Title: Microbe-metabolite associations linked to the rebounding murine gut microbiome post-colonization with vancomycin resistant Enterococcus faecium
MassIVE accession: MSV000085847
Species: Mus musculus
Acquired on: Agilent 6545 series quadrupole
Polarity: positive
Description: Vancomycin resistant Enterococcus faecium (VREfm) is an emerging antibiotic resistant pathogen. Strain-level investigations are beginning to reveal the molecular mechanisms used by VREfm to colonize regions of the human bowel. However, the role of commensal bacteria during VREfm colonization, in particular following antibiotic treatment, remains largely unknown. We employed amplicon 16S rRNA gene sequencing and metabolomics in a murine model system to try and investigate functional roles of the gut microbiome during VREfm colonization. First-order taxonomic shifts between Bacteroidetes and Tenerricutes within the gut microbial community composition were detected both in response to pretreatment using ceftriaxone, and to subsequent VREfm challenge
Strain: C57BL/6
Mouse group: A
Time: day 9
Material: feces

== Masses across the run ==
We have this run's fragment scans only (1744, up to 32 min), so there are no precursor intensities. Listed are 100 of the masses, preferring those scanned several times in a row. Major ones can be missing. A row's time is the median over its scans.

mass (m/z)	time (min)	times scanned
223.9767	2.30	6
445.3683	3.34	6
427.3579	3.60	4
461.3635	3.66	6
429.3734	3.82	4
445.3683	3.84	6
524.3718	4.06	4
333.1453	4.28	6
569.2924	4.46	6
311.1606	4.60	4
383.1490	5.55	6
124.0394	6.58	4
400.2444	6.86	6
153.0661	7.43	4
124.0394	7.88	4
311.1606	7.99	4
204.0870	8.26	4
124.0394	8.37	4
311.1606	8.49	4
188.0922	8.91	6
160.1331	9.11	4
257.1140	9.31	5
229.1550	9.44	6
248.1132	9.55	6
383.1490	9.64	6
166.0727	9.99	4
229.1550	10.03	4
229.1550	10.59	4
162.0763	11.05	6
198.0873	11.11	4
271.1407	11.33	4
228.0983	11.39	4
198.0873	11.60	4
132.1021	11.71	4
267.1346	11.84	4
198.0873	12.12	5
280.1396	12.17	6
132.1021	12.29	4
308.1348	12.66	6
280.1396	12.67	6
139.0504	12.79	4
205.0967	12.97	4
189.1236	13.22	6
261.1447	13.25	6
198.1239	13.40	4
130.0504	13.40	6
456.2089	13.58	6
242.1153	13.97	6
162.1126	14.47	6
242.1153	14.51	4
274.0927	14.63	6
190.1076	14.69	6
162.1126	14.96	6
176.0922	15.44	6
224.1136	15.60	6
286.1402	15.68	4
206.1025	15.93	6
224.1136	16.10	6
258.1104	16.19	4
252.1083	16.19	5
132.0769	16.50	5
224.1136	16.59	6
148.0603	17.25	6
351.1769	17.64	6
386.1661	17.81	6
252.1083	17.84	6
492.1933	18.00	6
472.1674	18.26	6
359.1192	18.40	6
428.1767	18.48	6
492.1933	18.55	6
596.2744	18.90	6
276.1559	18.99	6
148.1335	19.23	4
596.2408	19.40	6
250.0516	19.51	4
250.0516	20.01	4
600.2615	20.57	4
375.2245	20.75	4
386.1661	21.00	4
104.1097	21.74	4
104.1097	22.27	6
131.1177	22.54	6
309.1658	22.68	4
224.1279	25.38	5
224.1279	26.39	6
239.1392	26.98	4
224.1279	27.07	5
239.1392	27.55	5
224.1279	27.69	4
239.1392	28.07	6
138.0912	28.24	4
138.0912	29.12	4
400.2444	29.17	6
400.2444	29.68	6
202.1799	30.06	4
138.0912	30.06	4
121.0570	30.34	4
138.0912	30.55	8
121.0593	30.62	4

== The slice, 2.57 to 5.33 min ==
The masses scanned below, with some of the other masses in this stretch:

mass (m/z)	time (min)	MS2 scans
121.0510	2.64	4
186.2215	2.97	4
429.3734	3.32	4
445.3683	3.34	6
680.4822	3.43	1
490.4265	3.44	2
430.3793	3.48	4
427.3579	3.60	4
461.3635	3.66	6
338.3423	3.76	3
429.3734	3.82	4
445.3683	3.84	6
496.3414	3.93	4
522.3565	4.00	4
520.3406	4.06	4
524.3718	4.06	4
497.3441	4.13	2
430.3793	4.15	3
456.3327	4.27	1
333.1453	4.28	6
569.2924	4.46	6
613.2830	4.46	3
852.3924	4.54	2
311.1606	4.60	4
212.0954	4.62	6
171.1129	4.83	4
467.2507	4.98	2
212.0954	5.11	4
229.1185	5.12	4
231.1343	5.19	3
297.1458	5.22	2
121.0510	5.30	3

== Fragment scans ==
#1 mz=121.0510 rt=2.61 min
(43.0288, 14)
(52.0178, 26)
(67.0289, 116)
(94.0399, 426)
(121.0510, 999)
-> [M+H]+ of C5H4N4, probably Purine, c1ncc2nc[nH]c2n1. Estimated probability 0.86.
Assigned peaks: 52.0178: C3H2N+ loss of C2H3N3 | 67.0289: C3H3N2+ loss of C2H2N2 | 94.0399: C4H4N3+ loss of HCN | 121.0510: precursor
Ranked candidates for C5H4N4 [M+H]+: Purine, c1ncc2nc[nH]c2n1: 0.86 | none of these: 0.14

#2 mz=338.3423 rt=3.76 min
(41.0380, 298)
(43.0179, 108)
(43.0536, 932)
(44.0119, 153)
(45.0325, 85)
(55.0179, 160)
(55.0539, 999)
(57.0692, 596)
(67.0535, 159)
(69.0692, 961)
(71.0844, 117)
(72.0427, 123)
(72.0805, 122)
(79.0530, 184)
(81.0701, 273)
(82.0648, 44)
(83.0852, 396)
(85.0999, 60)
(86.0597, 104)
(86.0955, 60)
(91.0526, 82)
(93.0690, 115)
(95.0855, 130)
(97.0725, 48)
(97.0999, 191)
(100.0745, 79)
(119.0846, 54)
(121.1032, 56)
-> C22H44NO+; most likely C22H43NO as [M+H]+. No structure assigned. Estimated probability 0.92.
Assigned peaks: 41.0380: C3H5+ | 43.0179: C2H3O+ | 43.0536: C3H7+ | 45.0325: C2H5O+ | 55.0179: C3H3O+ | 55.0539: C4H7+ | 57.0692: C4H9+ | 67.0535: C5H7+ | 69.0692: C5H9+ | 71.0844: C5H11+ | 72.0805: C4H10N+ | 81.0701: C6H9+ | 82.0648: C5H8N+ | 83.0852: C6H11+ | 86.0597: C4H8NO+ | 86.0955: C5H12N+ | 93.0690: C7H9+ | 95.0855: C7H11+ | 97.0999: C7H13+ | 100.0745: C5H10NO+ | 119.0846: C9H11+

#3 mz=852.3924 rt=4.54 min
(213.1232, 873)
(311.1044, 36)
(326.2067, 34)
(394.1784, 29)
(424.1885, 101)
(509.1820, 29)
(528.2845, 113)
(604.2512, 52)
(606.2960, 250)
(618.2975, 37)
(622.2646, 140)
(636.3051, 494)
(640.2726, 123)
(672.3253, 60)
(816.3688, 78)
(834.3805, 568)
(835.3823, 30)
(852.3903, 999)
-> Precursor loses H2O to 834.3805, C12H20O10 to 528.2845. Formula: undetermined. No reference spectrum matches.

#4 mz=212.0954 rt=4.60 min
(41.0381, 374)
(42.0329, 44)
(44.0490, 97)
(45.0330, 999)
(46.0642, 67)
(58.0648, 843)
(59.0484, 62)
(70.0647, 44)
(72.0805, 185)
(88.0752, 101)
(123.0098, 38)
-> [M]+ of C7H18NO4S, probably C[N+](C)(CCO)CCCS(=O)(=O)[O-]. Estimated probability 0.81. Likely class: Organic sulfonic acids and derivatives.
Assigned peaks: 41.0381: C3H5+ | 42.0329: C2H4N+ | 44.0490: C2H6N+ loss of C5H12O4S | 45.0330: C2H5O+ loss of C5H13NO3S | 46.0642: C2H8N+ loss of C5H10O4S | 58.0648: C3H8N+ dimethyliminium | 59.0484: C3H7O+ loss of C4H11NO3S | 70.0647: C4H8N+ | 72.0805: C4H10N+ loss of C3H8O4S | 88.0752: C4H10NO+ loss of C3H8O3S
Ranked candidates for C7H17NO4S [M]+: C[N+](C)(CCO)CCCS(=O)(=O)[O-]: 0.81 | none of these: 0.19

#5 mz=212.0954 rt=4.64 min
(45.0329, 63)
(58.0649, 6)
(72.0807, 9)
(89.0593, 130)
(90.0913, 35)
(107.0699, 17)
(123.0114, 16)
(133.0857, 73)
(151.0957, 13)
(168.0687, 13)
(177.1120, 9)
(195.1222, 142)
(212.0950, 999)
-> Ion formula C7H18NO4S+; adduct and structure open. Estimated probability 0.96. Likely class: Organic sulfonic acids and derivatives.
Assigned peaks: 45.0329: C2H5O+ loss of C5H13NO3S | 72.0807: C4H10N+ loss of C3H8O4S | 89.0593: C4H9O2+ loss of C3H9NO2S | 90.0913: C4H12NO+ loss of C3H6O3S | 107.0699: C4H11O3+ loss of C3H7NOS | 123.0114: C3H7O3S+ loss of C4H11NO | 133.0857: C6H13O3+ loss of CH5NOS | 151.0957: C6H15O4+ loss of CH3NS | 168.0687: C5H14NO3S+ loss of C2H4O | 212.0950: precursor

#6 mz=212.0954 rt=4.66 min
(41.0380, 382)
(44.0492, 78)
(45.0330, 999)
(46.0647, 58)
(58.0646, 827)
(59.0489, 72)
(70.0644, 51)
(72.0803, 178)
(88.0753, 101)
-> [M]+ of C7H18NO4S, probably C[N+](C)(CCO)CCCS(=O)(=O)[O-]. Estimated probability 0.81.
Assigned peaks: 41.0380: C3H5+ | 44.0492: C2H6N+ loss of C5H12O4S | 45.0330: C2H5O+ loss of C5H13NO3S | 46.0647: C2H8N+ loss of C5H10O4S | 58.0646: C3H8N+ dimethyliminium | 59.0489: C3H7O+ loss of C4H11NO3S | 70.0644: C4H8N+ | 72.0803: C4H10N+ loss of C3H8O4S | 88.0753: C4H10NO+ loss of C3H8O3S
Ranked candidates for C7H17NO4S [M]+: C[N+](C)(CCO)CCCS(=O)(=O)[O-]: 0.81 | none of these: 0.19

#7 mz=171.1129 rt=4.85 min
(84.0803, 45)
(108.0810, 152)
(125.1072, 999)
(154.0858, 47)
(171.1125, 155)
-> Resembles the [M+H]+ spectrum of Levetiracetam acid (CCC(C(=O)O)N1CCCC1=O, m/z 172.0968); the precursor differs by +HN -O. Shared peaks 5, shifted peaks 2. Likely C8H14N2O2, observed as [M+H]+. The link is tentative.
Assigned peaks: 125.1072: C7H13N2+ loss of CH2O2 | 154.0858: C8H12NO2+ loss of NH3 | 171.1125: precursor

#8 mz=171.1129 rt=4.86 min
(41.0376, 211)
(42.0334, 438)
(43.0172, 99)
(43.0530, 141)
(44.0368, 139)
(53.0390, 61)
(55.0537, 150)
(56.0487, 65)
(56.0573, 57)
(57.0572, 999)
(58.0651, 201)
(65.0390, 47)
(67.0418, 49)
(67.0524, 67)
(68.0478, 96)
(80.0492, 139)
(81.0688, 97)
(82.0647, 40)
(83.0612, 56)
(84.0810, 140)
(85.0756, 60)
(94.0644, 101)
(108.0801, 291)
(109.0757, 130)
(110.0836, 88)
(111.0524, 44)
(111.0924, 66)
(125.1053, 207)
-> C8H15N2O2+; most likely C8H14N2O2 as [M+H]+. No structure assigned. Estimated probability 0.95.
Assigned peaks: 41.0376: C3H5+ loss of C5H10N2O2 | 42.0334: C2H4N+ loss of C6H11NO2 | 43.0172: C2H3O+ loss of C6H12N2O | 53.0390: C4H5+ loss of C4H10N2O2 | 55.0537: C4H7+ loss of C4H8N2O2 | 56.0487: C3H6N+ loss of C5H9NO2 | 58.0651: C3H8N+ loss of C5H7NO2 | 65.0390: C5H5+ loss of C3H10N2O2 | 80.0492: C5H6N+ loss of C3H9NO2 | 81.0688: C6H9+ loss of C2H6N2O2 | 82.0647: C5H8N+ loss of C3H7NO2 | 84.0810: C5H10N+ loss of C3H5NO2 | 85.0756: C4H9N2+ loss of C4H6O2 | 94.0644: C6H8N+ loss of C2H7NO2 | 108.0801: C7H10N+ loss of CH5NO2 | 109.0757: C6H9N2+ loss of C2H6O2

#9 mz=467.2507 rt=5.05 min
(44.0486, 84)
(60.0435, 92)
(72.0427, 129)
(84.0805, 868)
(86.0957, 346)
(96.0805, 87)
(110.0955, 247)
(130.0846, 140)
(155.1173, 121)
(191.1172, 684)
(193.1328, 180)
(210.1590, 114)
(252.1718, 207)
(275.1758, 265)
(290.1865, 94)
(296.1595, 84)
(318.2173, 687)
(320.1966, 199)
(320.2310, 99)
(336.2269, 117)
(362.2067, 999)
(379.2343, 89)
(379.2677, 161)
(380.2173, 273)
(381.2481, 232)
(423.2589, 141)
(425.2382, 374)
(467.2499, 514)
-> C22H35N4O7+; most likely C22H34N4O7 as [M+H]+. No structure assigned. Estimated probability 0.83.
Assigned peaks: 44.0486: C2H6N+ | 60.0435: C2H6NO+ | 84.0805: C5H10N+ | 86.0957: C5H12N+ | 96.0805: C6H10N+ | 110.0955: C7H12N+ | 155.1173: C8H15N2O+ | 191.1172: C11H15N2O+ | 193.1328: C11H17N2O+ | 210.1590: C11H20N3O+ | 252.1718: C15H24O3+• | 275.1758: C16H23N2O2+ loss of C6H12N2O5 | 296.1595: C14H22N3O4+ loss of C8H13NO3 | 318.2173: C18H28N3O2+ loss of C4H7NO5 | 320.1966: C17H26N3O3+ loss of C5H9NO4 | 320.2310: C18H30N3O2+ loss of C4H5NO5 | 336.2269: C18H30N3O3+ loss of C4H5NO4 | 362.2067: C19H28N3O4+ loss of C3H7NO3 | 379.2677: C20H35N4O3+ loss of C2O4 | 380.2173: C19H30N3O5+ loss of C3H5NO2 | 381.2481: C19H33N4O4+ loss of C3H2O3 | 423.2589: C21H35N4O5+ loss of CO2 | 425.2382: C20H33N4O6+ loss of C2H2O | 467.2499: precursor
Ranked candidates for C22H34N4O7 [M+H]+: CC(=O)NC(CCCCN=c1ccn(CCCCC(NC(C)=O)C(=O)O)c(C)c1O)C(=O)O: 0.10 | none of these: 0.90

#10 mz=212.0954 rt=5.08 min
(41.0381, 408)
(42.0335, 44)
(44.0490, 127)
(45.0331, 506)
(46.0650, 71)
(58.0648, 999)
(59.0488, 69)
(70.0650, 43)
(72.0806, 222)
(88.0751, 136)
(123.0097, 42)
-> [M]+ of C7H18NO4S, probably C[N+](C)(CCO)CCCS(=O)(=O)[O-]. Estimated probability 0.81.
Assigned peaks: 41.0381: C3H5+ | 42.0335: C2H4N+ | 44.0490: C2H6N+ loss of C5H12O4S | 45.0331: C2H5O+ loss of C5H13NO3S | 46.0650: C2H8N+ loss of C5H10O4S | 58.0648: C3H8N+ dimethyliminium | 59.0488: C3H7O+ loss of C4H11NO3S | 70.0650: C4H8N+ | 72.0806: C4H10N+ loss of C3H8O4S | 88.0751: C4H10NO+ loss of C3H8O3S
Ranked candidates for C7H17NO4S [M]+: C[N+](C)(CCO)CCCS(=O)(=O)[O-]: 0.81 | none of these: 0.19

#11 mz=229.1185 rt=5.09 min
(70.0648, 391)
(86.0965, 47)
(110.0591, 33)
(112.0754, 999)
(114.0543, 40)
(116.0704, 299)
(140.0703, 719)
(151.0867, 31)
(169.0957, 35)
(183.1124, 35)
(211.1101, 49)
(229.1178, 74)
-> C10H17N2O4+; most likely C10H16N2O4 as [M+H]+. No structure assigned. Estimated probability 0.98.
Assigned peaks: 70.0648: C4H8N+ loss of C6H9NO4 | 86.0965: C5H12N+ loss of C5H5NO4 | 112.0754: C6H10NO+ loss of C4H7NO3 | 114.0543: C5H8NO2+ loss of C5H9NO2 | 116.0704: C5H10NO2+ loss of C5H7NO2 | 140.0703: C7H10NO2+ loss of C3H7NO2 | 229.1178: precursor

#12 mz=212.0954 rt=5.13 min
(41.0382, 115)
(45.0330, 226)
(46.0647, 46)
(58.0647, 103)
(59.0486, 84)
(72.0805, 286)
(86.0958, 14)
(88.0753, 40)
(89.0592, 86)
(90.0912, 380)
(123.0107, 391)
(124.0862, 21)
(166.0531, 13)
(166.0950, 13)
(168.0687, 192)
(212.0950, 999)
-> Ion formula C7H18NO4S+; adduct and structure open. Estimated probability 1.00. Likely class: Organic sulfonic acids and derivatives.
Assigned peaks: 41.0382: C3H5+ | 45.0330: C2H5O+ loss of C5H13NO3S | 46.0647: C2H8N+ loss of C5H10O4S | 58.0647: C3H8N+ loss of C4H10O4S | 59.0486: C3H7O+ loss of C4H11NO3S | 72.0805: C4H10N+ loss of C3H8O4S | 88.0753: C4H10NO+ loss of C3H8O3S | 89.0592: C4H9O2+ loss of C3H9NO2S | 90.0912: C4H12NO+ loss of C3H6O3S | 123.0107: C3H7O3S+ loss of C4H11NO | 168.0687: C5H14NO3S+ loss of C2H4O | 212.0950: precursor

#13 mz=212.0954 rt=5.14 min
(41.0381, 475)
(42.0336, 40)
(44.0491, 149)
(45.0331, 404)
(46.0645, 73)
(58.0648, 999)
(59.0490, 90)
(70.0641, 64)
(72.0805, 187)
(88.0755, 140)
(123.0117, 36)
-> [M]+ of C7H18NO4S, probably C[N+](C)(CCO)CCCS(=O)(=O)[O-]. Estimated probability 0.81.
Assigned peaks: 41.0381: C3H5+ | 42.0336: C2H4N+ | 44.0491: C2H6N+ loss of C5H12O4S | 45.0331: C2H5O+ loss of C5H13NO3S | 46.0645: C2H8N+ loss of C5H10O4S | 58.0648: C3H8N+ dimethyliminium | 59.0490: C3H7O+ loss of C4H11NO3S | 70.0641: C4H8N+ | 72.0805: C4H10N+ loss of C3H8O4S | 88.0755: C4H10NO+ loss of C3H8O3S
Ranked candidates for C7H17NO4S [M]+: C[N+](C)(CCO)CCCS(=O)(=O)[O-]: 0.81 | none of these: 0.19

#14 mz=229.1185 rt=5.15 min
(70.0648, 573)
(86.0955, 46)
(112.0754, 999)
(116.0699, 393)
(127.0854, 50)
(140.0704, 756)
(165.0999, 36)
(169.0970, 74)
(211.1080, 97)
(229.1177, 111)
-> C10H17N2O4+; most likely C10H16N2O4 as [M+H]+. No structure assigned. Estimated probability 0.94.
Assigned peaks: 70.0648: C4H8N+ loss of C6H9NO4 | 86.0955: C5H12N+ loss of C5H5NO4 | 112.0754: C6H10NO+ loss of C4H7NO3 | 116.0699: C5H10NO2+ loss of C5H7NO2 | 127.0854: C6H11N2O+ loss of C4H6O3 | 140.0704: C7H10NO2+ loss of C3H7NO2 | 169.0970: C8H13N2O2+ loss of C2H4O2 | 211.1080: C10H15N2O3+ loss of H2O | 229.1177: precursor
Ranked candidates for C10H16N2O4 [M+H]+: CC(=O)N1CCCC1C(=O)NC(C)C(=O)O (in silico): 0.11 | none of these: 0.89

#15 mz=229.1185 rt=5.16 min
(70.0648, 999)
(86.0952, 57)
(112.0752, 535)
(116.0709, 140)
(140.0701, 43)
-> C10H17N2O4+; most likely C10H16N2O4 as [M+H]+. No structure assigned. Estimated probability 0.97.
Assigned peaks: 70.0648: C4H8N+ loss of C6H9NO4 | 86.0952: C5H12N+ loss of C5H5NO4 | 112.0752: C6H10NO+ loss of C4H7NO3 | 116.0709: C5H10NO2+ loss of C5H7NO2 | 140.0701: C7H10NO2+ loss of C3H7NO2
Ranked candidates for C10H16N2O4 [M+H]+: CC(=O)N1CCCC1C(=O)NC(C)C(=O)O (in silico): 0.11 | none of these: 0.89

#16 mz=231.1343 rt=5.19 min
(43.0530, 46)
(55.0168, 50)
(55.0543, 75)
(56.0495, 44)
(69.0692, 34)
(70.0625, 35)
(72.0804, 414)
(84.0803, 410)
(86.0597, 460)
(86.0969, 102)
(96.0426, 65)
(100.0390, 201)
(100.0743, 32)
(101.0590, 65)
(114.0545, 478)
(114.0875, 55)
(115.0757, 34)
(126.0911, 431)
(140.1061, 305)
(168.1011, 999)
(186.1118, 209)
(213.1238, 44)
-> C10H19N2O4+; most likely C10H18N2O4 as [M+H]+. No structure assigned. Estimated probability 0.85.
Assigned peaks: 55.0168: C3H3O+ loss of C7H16N2O3 | 55.0543: C4H7+ loss of C6H12N2O4 | 56.0495: C3H6N+ loss of C7H13NO4 | 72.0804: C4H10N+ loss of C6H9NO4 | 84.0803: C5H10N+ loss of C5H9NO4 | 86.0597: C4H8NO+ loss of C6H11NO3 | 86.0969: C5H12N+ loss of C5H7NO4 | 100.0390: C4H6NO2+ loss of C6H13NO2 | 101.0590: C5H9O2+ loss of C5H10N2O2 | 114.0545: C5H8NO2+ loss of C5H11NO2 | 126.0911: C7H12NO+ loss of C3H7NO3 | 140.1061: C8H14NO+ loss of C2H5NO3 | 168.1011: C9H14NO2+ loss of CH5NO2 | 186.1118: C9H16NO3+ loss of CH3NO

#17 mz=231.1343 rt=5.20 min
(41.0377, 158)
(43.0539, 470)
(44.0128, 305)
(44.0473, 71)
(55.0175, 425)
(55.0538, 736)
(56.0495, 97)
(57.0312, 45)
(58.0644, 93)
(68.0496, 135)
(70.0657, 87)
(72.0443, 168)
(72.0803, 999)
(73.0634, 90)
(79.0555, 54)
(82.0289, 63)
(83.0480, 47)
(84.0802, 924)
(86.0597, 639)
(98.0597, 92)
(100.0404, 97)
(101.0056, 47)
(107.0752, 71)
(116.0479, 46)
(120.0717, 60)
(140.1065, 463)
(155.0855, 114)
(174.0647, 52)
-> C10H19N2O4+; most likely C10H18N2O4 as [M+H]+. No structure assigned. Estimated probability 0.94.
Assigned peaks: 41.0377: C3H5+ loss of C7H14N2O4 | 43.0539: C3H7+ loss of C7H12N2O4 | 44.0128: CH2NO+ loss of C9H17NO3 | 55.0175: C3H3O+ loss of C7H16N2O3 | 55.0538: C4H7+ loss of C6H12N2O4 | 56.0495: C3H6N+ loss of C7H13NO4 | 58.0644: C3H8N+ loss of C7H11NO4 | 68.0496: C4H6N+ loss of C6H13NO4 | 70.0657: C4H8N+ loss of C6H11NO4 | 72.0443: C3H6NO+ loss of C7H13NO3 | 72.0803: C4H10N+ loss of C6H9NO4 | 82.0289: C4H4NO+ loss of C6H15NO3 | 83.0480: C5H7O+ loss of C5H12N2O3 | 84.0802: C5H10N+ loss of C5H9NO4 | 86.0597: C4H8NO+ loss of C6H11NO3 | 98.0597: C5H8NO+ loss of C5H11NO3 | 140.1065: C8H14NO+ loss of C2H5NO3
Ranked candidates for C10H18N2O4 [M+H]+: CC(C)C(NC(=O)CCCC(N)=O)C(=O)O (in silico): 0.17 | none of these: 0.83

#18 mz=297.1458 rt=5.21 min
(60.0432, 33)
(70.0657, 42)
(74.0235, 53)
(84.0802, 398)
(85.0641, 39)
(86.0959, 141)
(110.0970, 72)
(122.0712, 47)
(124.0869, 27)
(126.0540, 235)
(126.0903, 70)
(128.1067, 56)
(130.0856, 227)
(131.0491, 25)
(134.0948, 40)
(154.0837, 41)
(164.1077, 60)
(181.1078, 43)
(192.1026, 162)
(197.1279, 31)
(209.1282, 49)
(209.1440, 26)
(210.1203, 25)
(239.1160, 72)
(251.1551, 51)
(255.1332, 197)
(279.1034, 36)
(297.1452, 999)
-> C14H21N2O5+; most likely C14H20N2O5 as [M+H]+. No structure assigned. Estimated probability 0.85.
Assigned peaks: 70.0657: C4H8N+ | 74.0235: C2H4NO2+ | 84.0802: C5H10N+ | 85.0641: C5H9O+ | 86.0959: C5H12N+ | 110.0970: C7H12N+ loss of C7H9NO5 | 126.0540: C6H8NO2+ loss of C8H13NO3 | 126.0903: C7H12NO+ loss of C7H9NO4 | 128.1067: C7H14NO+ loss of C7H7NO4 | 130.0856: C6H12NO2+ loss of C8H9NO3 | 131.0491: C9H7O+ loss of C5H14N2O4 | 197.1279: C10H17N2O2+ loss of C4H4O3 | 209.1282: C11H17N2O2+ loss of C3H4O3 | 255.1332: C12H19N2O4+ loss of C2H2O | 297.1452: precursor
Ranked candidates for C14H20N2O5 [M+H]+: CC(=O)NC(CCCCn1cc(O)c(=O)cc1C)C(=O)O (in silico): 0.11 | CC(=O)NC(CCCCn1ccc(=O)c(O)c1C)C(=O)O (in silico): 0.07 | none of these: 0.82

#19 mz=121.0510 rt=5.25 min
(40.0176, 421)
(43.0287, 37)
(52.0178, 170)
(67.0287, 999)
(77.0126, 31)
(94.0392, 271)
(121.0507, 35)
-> Putatively Purine (C5H4N4, [M+H]+): c1ncc2nc[nH]c2n1.
Assigned peaks: 40.0176: C2H2N+ loss of C3H3N3 | 52.0178: C3H2N+ loss of C2H3N3 | 67.0287: C3H3N2+ loss of C2H2N2 | 94.0392: C4H4N3+ loss of HCN | 121.0507: precursor

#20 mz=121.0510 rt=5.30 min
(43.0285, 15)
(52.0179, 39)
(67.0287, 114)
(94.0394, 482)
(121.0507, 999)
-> [M+H]+ of C5H4N4, probably Purine, c1ncc2nc[nH]c2n1. Estimated probability 0.86.
Assigned peaks: 52.0179: C3H2N+ loss of C2H3N3 | 67.0287: C3H3N2+ loss of C2H2N2 | 94.0394: C4H4N3+ loss of HCN | 121.0507: precursor
Ranked candidates for C5H4N4 [M+H]+: Purine, c1ncc2nc[nH]c2n1: 0.86 | none of these: 0.14

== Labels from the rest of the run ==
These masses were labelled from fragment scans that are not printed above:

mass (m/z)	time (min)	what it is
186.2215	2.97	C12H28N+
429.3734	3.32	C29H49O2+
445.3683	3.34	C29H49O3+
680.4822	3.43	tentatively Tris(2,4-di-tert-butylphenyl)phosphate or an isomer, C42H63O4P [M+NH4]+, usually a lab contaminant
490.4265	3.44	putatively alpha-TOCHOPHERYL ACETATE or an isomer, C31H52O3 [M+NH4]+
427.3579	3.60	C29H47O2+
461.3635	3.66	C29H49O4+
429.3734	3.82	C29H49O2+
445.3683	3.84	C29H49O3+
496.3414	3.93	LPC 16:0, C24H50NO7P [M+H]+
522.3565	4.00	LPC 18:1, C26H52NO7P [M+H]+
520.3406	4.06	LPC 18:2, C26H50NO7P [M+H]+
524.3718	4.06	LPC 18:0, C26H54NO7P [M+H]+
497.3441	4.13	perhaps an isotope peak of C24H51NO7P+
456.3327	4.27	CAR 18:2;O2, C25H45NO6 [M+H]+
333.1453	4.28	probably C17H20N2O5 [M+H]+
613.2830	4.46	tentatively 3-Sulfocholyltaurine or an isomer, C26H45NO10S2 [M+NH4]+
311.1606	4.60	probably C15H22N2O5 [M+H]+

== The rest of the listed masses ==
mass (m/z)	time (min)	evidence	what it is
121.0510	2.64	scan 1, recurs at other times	likely Purine, C5H4N4 [M+H]+ (perhaps background, or a peak's tail)
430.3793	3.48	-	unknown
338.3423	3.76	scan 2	probably C22H43NO [M+H]+
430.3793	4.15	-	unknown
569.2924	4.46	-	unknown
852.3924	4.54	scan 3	unknown
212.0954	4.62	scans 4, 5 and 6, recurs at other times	likely C[N+](C)(CCO)CCCS(=O)(=O)[O-], C7H18NO4S [M]+, usually a lab contaminant (perhaps background, or a peak's tail)
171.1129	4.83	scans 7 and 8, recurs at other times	probably C8H14N2O2 [M+H]+ (perhaps background, or a peak's tail)
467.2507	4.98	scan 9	probably C22H34N4O7 [M+H]+
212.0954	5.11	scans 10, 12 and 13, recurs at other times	likely C[N+](C)(CCO)CCCS(=O)(=O)[O-], C7H18NO4S [M]+, usually a lab contaminant (perhaps background, or a peak's tail)
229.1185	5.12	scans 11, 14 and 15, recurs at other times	probably C10H16N2O4 [M+H]+ (perhaps background, or a peak's tail)
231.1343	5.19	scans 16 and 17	probably C10H18N2O4 [M+H]+
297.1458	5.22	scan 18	probably C14H20N2O5 [M+H]+
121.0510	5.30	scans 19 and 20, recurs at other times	putatively Purine, C5H4N4 [M+H]+ (perhaps background, or a peak's tail)